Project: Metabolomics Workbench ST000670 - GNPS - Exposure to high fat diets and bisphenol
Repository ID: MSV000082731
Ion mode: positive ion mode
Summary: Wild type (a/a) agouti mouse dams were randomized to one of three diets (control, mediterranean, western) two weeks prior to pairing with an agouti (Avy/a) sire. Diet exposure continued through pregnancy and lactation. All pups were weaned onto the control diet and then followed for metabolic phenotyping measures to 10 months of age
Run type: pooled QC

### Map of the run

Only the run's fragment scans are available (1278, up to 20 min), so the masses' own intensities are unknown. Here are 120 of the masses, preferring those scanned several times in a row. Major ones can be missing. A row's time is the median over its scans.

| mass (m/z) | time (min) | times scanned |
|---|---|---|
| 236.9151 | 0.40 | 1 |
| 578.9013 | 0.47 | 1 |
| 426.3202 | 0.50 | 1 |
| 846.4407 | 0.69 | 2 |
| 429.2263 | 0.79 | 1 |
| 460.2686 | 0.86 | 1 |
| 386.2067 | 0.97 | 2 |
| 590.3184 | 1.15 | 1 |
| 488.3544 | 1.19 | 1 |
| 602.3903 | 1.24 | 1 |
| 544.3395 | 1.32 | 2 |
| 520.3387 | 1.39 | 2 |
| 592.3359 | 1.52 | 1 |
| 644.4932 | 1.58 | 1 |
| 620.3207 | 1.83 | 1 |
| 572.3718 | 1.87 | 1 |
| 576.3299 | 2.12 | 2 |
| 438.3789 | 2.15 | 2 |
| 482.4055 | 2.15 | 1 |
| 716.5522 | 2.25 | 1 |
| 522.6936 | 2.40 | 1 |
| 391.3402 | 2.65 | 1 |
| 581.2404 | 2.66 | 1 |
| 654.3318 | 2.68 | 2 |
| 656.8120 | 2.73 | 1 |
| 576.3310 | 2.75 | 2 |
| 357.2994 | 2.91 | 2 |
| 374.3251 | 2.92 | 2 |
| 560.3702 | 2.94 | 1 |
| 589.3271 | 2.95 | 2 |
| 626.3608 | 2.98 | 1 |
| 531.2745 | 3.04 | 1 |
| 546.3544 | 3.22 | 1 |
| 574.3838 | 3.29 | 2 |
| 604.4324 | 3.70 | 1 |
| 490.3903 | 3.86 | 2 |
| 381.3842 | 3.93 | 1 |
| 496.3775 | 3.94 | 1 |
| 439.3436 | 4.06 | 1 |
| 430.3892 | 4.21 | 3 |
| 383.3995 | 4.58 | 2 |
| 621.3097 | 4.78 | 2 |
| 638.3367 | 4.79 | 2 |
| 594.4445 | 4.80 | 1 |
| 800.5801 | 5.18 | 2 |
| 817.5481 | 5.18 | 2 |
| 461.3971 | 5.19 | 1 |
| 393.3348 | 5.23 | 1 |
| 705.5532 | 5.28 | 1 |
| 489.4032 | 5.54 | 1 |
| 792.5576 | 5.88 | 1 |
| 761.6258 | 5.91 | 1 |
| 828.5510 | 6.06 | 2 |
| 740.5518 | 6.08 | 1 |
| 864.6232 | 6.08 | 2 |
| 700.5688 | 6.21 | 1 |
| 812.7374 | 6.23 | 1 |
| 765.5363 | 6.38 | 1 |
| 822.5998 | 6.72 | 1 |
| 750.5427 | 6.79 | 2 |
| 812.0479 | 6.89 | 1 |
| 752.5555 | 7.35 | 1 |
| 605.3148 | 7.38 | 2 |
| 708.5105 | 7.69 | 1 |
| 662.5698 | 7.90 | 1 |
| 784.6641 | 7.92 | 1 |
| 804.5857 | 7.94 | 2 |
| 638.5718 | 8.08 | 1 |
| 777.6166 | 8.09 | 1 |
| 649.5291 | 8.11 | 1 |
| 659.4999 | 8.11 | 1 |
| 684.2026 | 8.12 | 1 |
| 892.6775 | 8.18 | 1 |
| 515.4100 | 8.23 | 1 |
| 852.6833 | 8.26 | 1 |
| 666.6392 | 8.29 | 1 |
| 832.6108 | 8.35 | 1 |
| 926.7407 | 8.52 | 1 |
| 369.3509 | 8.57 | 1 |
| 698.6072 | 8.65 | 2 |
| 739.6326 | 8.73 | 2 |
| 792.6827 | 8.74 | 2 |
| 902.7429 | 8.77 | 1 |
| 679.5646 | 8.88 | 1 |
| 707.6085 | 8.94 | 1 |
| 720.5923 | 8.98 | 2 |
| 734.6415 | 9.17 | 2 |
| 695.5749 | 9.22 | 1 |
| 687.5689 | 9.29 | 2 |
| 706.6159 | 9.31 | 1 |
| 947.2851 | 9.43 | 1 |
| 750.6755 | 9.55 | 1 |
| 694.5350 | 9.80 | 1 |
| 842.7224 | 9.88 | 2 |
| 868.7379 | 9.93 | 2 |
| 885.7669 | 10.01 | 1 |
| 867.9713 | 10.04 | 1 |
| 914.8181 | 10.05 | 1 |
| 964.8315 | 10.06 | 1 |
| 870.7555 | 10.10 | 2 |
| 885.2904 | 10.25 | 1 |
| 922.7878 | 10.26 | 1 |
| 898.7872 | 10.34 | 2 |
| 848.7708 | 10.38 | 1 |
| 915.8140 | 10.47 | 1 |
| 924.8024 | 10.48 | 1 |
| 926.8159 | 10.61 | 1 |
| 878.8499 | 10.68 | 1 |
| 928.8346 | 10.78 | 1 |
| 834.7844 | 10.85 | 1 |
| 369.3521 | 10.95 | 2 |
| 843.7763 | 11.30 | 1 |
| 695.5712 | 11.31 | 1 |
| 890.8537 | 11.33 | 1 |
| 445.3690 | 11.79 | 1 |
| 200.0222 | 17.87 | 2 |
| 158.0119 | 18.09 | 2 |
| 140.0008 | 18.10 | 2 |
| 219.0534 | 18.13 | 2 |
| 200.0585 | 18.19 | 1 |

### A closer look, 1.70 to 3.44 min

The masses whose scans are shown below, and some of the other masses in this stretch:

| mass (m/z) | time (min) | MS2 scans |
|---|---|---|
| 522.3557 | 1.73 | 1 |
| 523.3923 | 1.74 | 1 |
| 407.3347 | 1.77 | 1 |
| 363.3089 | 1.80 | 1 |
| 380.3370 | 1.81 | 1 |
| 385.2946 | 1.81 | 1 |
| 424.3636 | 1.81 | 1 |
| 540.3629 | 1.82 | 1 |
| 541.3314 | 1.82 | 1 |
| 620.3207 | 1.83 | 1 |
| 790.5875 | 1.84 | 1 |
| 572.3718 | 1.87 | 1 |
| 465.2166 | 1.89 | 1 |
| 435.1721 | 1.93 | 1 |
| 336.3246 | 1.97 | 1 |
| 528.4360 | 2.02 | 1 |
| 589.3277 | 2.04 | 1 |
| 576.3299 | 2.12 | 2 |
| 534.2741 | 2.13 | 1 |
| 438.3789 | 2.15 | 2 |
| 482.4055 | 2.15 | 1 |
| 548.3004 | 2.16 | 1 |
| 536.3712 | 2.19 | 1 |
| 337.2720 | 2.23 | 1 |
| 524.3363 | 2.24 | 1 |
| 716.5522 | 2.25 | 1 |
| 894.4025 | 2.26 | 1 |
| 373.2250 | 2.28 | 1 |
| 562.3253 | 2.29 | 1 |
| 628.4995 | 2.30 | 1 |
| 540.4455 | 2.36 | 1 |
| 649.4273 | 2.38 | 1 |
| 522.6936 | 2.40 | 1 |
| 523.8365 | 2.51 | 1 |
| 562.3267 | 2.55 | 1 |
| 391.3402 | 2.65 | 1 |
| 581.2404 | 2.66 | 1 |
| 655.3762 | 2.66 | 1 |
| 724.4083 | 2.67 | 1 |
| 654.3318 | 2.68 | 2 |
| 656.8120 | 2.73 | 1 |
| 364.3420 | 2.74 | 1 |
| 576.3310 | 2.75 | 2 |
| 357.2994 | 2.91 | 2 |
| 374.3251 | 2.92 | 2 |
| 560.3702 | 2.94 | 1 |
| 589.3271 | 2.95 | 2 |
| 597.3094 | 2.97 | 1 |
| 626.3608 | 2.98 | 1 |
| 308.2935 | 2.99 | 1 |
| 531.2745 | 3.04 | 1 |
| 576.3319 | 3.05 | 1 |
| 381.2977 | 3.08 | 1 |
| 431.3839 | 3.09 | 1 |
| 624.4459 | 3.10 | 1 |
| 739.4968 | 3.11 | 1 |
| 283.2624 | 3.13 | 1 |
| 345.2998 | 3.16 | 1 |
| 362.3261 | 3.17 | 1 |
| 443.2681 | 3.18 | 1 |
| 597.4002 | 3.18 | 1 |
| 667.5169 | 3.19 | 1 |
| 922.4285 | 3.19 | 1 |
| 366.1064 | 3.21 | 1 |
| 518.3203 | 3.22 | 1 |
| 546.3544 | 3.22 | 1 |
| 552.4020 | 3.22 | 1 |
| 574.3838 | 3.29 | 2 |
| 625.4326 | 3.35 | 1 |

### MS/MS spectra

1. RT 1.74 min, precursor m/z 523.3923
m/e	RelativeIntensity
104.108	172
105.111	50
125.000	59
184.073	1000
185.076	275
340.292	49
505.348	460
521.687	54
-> A weak lead: LPC O-18:2, C26H52NO6P, [M+NH4]+. Estimated probability 0.53.
Peaks:
  184.073 C5H15NO4P+
  125.000 C2H6O4P+
  104.108 C5H14NO+

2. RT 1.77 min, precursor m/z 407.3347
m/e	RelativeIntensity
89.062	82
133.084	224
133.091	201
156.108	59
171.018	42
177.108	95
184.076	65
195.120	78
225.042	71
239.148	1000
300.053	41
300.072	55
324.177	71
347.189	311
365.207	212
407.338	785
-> C22H47O6+; most likely C22H46O6 as [M+H]+. No structure assigned. Estimated probability 0.84. Class: Organooxygen compounds. A better scan would help confirm this.
Peaks:
  407.338 precursor
  239.148 C10H23O6+

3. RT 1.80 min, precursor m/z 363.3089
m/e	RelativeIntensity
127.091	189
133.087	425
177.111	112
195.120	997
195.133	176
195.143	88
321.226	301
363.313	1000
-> Tentative composition C20H43O5+. Another ion of the same compound would help confirm this.

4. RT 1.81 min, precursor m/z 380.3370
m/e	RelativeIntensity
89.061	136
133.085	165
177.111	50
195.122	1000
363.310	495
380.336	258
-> Likely 3,6,9,12-Tetraoxatetracosan-1-ol, CCCCCCCCCCCCOCCOCCOCCOCCO or a close isomer (C20H42O5, [M+NH4]+). Estimated probability 0.79. Class: Organooxygen compounds.
Peaks:
  380.336 precursor
  363.310 C20H43O5+ loss of NH3
  195.122 C8H19O5+

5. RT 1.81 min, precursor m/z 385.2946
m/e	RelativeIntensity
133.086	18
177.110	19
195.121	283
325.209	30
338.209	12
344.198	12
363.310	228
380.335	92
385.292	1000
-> Appears at about the same time as scan 4, and the two masses fit one molecule, C20H42O5, as [M+NH4]+ there and [M+Na]+ here. Likely 3,6,9,12-Tetraoxatetracosan-1-ol, CCCCCCCCCCCCOCCOCCOCCOCCO or a close isomer (C20H42O5, [M+Na]+).

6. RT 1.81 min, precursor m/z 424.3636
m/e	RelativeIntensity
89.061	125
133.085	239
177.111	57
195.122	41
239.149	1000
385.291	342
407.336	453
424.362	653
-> Elutes with scan 2, and the two masses fit one molecule, C22H46O6, as [M+H]+ there and [M+NH4]+ here. Likely Laureth-5, CCCCCCCCCCCCOCCOCCOCCOCCOCCO or a close isomer (C22H46O6, [M+NH4]+). Estimated probability 0.77. Class: Organooxygen compounds.
Peaks:
  424.362 precursor
  407.336 C22H47O6+ loss of NH3
  239.149 C10H23O6+
  195.122 C8H19O5+

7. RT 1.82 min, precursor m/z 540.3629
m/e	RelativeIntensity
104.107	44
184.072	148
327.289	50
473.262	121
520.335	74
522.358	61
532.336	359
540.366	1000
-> Ion formula C26H55NO8P+; adduct and structure open. A better scan would help confirm this.

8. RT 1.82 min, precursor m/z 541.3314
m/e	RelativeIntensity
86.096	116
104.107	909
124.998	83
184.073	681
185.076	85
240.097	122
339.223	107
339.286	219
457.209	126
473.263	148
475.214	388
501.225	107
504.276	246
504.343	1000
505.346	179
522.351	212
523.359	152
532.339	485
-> Fragments with one fitting formula: 104.107 C5H14NO+, 86.096 C5H12N+. Possible markers: 104.107 (choline).

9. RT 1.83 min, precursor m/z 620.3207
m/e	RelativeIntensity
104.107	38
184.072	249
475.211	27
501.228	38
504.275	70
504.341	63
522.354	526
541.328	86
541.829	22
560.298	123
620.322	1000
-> Losses from the precursor: C2H4O2 to 560.298. Fragments with one fitting formula: 104.107 C5H14NO+.

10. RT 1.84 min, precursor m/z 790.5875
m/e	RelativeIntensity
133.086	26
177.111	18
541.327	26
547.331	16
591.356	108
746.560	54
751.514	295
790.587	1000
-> Tentative composition C39H84NO14+. The call may need more than this one scan.

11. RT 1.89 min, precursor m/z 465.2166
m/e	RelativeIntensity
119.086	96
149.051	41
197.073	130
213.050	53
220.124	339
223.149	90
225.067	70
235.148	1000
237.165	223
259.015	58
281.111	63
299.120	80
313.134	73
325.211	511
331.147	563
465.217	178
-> Fragments with one fitting formula: 119.086 C9H11+. Formula candidates: C28H34O4P+ 0.16.

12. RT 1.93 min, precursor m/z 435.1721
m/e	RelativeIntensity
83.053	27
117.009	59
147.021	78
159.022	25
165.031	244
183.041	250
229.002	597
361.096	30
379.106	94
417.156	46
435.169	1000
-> Tentative composition C24H29NaO4P+. May be an in-source fragment. Estimated probability 0.76.
Peaks:
  435.169 precursor
  417.156 C24H27NaO3P+ loss of H2O
  379.106 C20H21NaO4P+ loss of C4H8
  361.096 C20H19NaO3P+ loss of C4H10O
  229.002 C10H7NaO3P+

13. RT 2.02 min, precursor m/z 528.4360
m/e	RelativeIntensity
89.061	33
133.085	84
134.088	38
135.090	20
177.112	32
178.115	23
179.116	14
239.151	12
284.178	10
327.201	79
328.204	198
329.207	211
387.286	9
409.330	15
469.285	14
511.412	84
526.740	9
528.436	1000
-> Losses from the precursor: NH3 to 511.412. Fragments with one fitting formula: 89.061 C4H9O2+. Possible markers: 89.061 (polyethylene glycol unit).

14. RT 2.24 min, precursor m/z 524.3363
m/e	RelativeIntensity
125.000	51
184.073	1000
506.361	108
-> C25H51NO8P+; most likely C25H50NO8P as [M+H]+. No structure assigned. Estimated probability 0.81. Class: Glycerophospholipids.
Peaks:
  184.073 C5H15NO4P+
  125.000 C2H6O4P+

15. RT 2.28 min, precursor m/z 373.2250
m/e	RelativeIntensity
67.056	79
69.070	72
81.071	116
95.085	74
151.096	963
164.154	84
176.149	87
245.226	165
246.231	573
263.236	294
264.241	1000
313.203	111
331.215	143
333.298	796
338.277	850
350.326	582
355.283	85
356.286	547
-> Losses from the precursor: C2H2O to 331.215, C2H4O2 to 313.203. Fragments with one fitting formula: 81.071 C6H9+, 69.070 C5H9+.

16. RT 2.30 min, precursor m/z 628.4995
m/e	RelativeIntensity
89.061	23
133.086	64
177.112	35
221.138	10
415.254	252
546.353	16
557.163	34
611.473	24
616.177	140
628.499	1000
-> Tentatively CCCCCCCCCCCCCCOCCOCCOCCOCCOCCOCCOCCOCCOCCO or a related isomer (C32H66O10, [M+NH4]+). Estimated probability 0.51.
Chance of each structure for C32H66O10 [M+NH4]+:
  CCCCCCCCCCCCCCOCCOCCOCCOCCOCCOCCOCCOCCOCCO 44%
  CCCCCCCCCCCCC(C)OCCOCCOCCOCCOCCOCCOCCOCCOCCO (in silico) 3%
  other 53%
Peaks:
  628.499 precursor
  611.473 C32H67O10+ loss of NH3
  415.254 C18H39O10+
  221.138 C10H21O5+
  177.112 C8H17O4+
  133.086 C6H13O3+
  89.061 C4H9O2+

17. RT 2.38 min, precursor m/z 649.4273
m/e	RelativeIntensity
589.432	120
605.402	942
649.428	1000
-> Elutes with scan 16, and together they fit one molecule, C32H66O10, as [M+NH4]+ there and [M+K]+ here. That would make the ion C32H66KO10+.
Peaks:
  649.428 precursor
  605.402 C30H62KO9+ loss of C2H4O

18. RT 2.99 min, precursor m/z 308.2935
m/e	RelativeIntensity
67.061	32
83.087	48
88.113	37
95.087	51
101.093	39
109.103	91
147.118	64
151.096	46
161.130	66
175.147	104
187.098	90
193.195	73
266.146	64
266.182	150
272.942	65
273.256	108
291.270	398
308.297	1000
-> Tentative composition C20H38NO+.

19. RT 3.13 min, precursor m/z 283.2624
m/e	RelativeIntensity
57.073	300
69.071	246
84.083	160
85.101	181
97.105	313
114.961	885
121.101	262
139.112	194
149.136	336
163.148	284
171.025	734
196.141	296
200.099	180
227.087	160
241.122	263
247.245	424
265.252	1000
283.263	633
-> Losses from the precursor: H2O to 265.252. Fragments with one fitting formula: 85.101 C6H13+, 69.071 C5H9+.

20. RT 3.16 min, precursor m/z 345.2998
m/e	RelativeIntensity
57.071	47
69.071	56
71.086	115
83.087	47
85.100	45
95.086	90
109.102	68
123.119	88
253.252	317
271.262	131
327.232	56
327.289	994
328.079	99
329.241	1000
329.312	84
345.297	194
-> Ion formula C20H41O4+; adduct and structure open. Estimated probability 1.00. Class: Glycerolipids.
Peaks:
  345.297 precursor
  327.289 C20H39O3+ loss of H2O
  271.262 C17H35O2+ loss of C3H6O2
  253.252 C17H33O+ loss of C3H8O3
  109.102 C8H13+
  95.086 C7H11+
  85.100 C6H13+
  83.087 C6H11+
  71.086 C5H11+
  69.071 C5H9+
  57.071 C4H9+

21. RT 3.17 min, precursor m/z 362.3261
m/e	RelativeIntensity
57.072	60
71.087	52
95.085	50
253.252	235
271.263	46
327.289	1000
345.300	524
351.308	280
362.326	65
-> Likely the lipid MG 17:0 (C20H40O4, [M+NH4]+). Estimated probability 0.82.
Peaks:
  362.326 precursor
  345.300 C20H41O4+ loss of NH3
  327.289 C20H39O3+ loss of H2O + NH3
  271.263 C17H35O2+ loss of C3H9NO2
  253.252 C17H33O+
  95.085 C7H11+
  71.087 C5H11+

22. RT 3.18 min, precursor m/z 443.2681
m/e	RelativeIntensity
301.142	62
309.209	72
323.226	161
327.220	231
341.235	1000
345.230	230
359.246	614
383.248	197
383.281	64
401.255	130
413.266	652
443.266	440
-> Losses from the precursor: C2H2O to 401.255, C2H4O2 to 383.248.

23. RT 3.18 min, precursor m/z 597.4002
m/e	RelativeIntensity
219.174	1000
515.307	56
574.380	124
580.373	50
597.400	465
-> Tentative composition C34H53N4O5+. Estimated probability 0.59.
Chance of each structure for C34H49N3O5 [M+NH4]+:
  Cn1c(=O)n(Cc2cc(C(C)(C)C)c(O)c(C(C)(C)C)c2)c(=O)n(Cc2cc(C(C)(C)C)c(O)c(C(C)(C)C)c2)c1=O 50%
  other 50%
Peaks:
  597.400 precursor
  580.373 C34H50N3O5+ loss of NH3
  219.174 C15H23O+

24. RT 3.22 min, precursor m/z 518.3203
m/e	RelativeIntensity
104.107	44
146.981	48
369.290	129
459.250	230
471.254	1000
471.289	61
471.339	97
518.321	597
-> Ion formula C24H50NNaO7P+; adduct and structure open. A better scan would help confirm this. Much of the strong signal is not assigned to this ion.

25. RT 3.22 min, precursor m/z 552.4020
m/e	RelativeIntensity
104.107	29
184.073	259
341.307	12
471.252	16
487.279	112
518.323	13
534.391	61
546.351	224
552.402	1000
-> LPC 20:0, C28H58NO7P, [M+H]+; lysophosphatidylcholine by its class-specific fragments.
Peaks:
  552.402 precursor
  534.391 C28H57NO6P+ loss of H2O
  341.307 C21H41O3+
  184.073 C5H15NO4P+
  104.107 C5H14NO+

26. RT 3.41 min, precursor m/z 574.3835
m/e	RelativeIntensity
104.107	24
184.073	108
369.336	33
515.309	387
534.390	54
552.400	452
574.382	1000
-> Elutes with scan 25, and the two masses fit one molecule, C28H58NO7P, as [M+H]+ there and [M+Na]+ here. That would make the ion C28H58NNaO7P+.
Peaks:
  574.382 precursor
  515.309 C25H49NaO7P+ loss of C3H9N
  369.336 C23H45O3+
  104.107 C5H14NO+

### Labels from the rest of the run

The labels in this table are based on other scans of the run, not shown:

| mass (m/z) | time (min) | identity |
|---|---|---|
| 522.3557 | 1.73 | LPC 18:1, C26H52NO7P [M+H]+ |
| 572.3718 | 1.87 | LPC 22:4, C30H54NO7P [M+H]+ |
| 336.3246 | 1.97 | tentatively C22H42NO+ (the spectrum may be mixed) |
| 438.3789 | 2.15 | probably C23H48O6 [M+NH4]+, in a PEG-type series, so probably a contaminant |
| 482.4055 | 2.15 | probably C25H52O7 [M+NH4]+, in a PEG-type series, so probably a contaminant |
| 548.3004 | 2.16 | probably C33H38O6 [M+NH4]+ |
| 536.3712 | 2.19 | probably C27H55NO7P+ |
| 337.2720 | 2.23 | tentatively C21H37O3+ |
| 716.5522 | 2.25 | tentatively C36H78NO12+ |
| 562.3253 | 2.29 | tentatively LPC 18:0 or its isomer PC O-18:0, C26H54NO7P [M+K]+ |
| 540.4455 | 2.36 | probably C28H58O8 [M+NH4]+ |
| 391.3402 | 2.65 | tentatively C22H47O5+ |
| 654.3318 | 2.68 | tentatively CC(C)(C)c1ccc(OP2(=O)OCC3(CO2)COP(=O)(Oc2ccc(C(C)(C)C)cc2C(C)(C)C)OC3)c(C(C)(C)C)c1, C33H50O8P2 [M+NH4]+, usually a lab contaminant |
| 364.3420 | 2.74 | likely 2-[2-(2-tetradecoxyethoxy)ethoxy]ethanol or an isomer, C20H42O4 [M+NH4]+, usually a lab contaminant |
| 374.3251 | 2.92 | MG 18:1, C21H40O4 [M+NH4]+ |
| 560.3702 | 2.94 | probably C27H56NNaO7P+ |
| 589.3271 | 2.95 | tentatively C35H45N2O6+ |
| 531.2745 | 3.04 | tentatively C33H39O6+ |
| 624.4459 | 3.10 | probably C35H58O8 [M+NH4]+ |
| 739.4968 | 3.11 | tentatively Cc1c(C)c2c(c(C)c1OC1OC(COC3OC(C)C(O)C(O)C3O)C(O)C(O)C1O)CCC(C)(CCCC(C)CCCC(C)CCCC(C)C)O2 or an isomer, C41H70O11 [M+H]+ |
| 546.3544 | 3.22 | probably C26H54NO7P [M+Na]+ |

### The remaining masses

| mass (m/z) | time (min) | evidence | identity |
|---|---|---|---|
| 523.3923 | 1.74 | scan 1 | tentatively LPC O-18:2, C26H52NO6P [M+NH4]+ |
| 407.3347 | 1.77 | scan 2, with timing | probably [M+H]+ of the molecule that gives 424.3636 (likely Laureth-5 or an isomer), usually a lab contaminant |
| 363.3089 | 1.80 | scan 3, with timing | probably [M+H]+ of the molecule that gives 380.3370 (likely 3,6,9,12-Tetraoxatetracosan-1-ol or an isomer), usually a lab contaminant |
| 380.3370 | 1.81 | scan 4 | likely 3,6,9,12-Tetraoxatetracosan-1-ol or an isomer, C20H42O5 [M+NH4]+, usually a lab contaminant |
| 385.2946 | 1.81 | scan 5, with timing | probably [M+Na]+ of the molecule that gives 380.3370 (likely 3,6,9,12-Tetraoxatetracosan-1-ol or an isomer), usually a lab contaminant |
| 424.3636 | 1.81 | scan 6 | likely Laureth-5 or an isomer, C22H46O6 [M+NH4]+, usually a lab contaminant |
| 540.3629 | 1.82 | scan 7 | probably C26H55NO8P+ |
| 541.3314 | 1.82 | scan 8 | unassigned |
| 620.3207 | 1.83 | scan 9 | unassigned |
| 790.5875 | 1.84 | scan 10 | tentatively C39H84NO14+ |
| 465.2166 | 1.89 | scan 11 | unassigned |
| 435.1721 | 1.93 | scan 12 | tentatively C24H29NaO4P+ |
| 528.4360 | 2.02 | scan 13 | unassigned |
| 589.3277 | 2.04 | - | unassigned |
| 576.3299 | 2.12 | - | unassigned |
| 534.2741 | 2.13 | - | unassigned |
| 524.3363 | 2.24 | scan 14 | probably C25H50NO8P [M+H]+ |
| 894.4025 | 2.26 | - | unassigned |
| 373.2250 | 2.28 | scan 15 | unassigned |
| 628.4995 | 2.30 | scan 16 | tentatively CCCCCCCCCCCCCCOCCOCCOCCOCCOCCOCCOCCOCCOCCO or an isomer, C32H66O10 [M+NH4]+, usually a lab contaminant |
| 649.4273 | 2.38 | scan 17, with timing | probably [M+K]+ of the molecule that gives 628.4995 (tentatively CCCCCCCCCCCCCCOCCOCCOCCOCCOCCOCCOCCOCCOCCO or an isomer), usually a lab contaminant |
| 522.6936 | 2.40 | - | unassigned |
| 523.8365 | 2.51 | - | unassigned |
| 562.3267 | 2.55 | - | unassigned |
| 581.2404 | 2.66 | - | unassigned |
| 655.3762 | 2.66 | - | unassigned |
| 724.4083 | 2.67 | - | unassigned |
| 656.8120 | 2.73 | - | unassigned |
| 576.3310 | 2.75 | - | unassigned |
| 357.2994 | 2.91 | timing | probably [M+H]+ of the molecule that gives 374.3251 (MG 18:1) |
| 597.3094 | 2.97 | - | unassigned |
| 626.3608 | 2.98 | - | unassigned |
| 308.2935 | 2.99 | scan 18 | tentatively C20H38NO+ |
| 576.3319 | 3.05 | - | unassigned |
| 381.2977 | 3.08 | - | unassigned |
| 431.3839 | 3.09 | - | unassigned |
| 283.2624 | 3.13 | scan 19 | unassigned |
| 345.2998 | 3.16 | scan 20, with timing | probably [M+H]+ of the molecule that gives 362.3261 (likely MG 17:0) |
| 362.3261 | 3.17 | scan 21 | likely MG 17:0, C20H40O4 [M+NH4]+ |
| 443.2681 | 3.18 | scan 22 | unassigned |
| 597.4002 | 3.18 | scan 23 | tentatively C34H53N4O5+ |
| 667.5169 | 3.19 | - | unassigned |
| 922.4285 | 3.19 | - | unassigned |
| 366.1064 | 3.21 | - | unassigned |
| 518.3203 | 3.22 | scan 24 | probably C24H50NNaO7P+ (the spectrum may be mixed) |
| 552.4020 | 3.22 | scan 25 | LPC 20:0, C28H58NO7P [M+H]+ |
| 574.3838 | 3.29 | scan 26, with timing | probably [M+Na]+ of the molecule that gives 552.4020 (LPC 20:0) |
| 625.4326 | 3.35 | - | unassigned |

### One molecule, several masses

- At 1.81 min, 3 masses probably come from one molecule, likely 3,6,9,12-Tetraoxatetracosan-1-ol or an isomer (C20H42O5), usually a lab contaminant: 380.3370 [M+NH4]+, 363.3089 [M+H]+ and 385.2946 [M+Na]+.
- At 1.81 min, 2 masses probably come from one molecule, likely Laureth-5 or an isomer (C22H46O6), usually a lab contaminant: 424.3636 [M+NH4]+ and 407.3347 [M+H]+.
- At 2.30 min, 2 masses probably come from one molecule, tentatively CCCCCCCCCCCCCCOCCOCCOCCOCCOCCOCCOCCOCCOCCO or an isomer (C32H66O10), usually a lab contaminant: 628.4995 [M+NH4]+ and 649.4273 [M+K]+.
- At 2.92 min, 2 masses probably come from one molecule, MG 18:1 (C21H40O4): 374.3251 [M+NH4]+ and 357.2994 [M+H]+.
- At 3.17 min, 2 masses probably come from one molecule, likely MG 17:0 (C20H40O4): 362.3261 [M+NH4]+ and 345.2998 [M+H]+.
- At 3.22 min, 2 masses probably come from one molecule, LPC 20:0 (C28H58NO7P): 552.4020 [M+H]+ and 574.3838 [M+Na]+.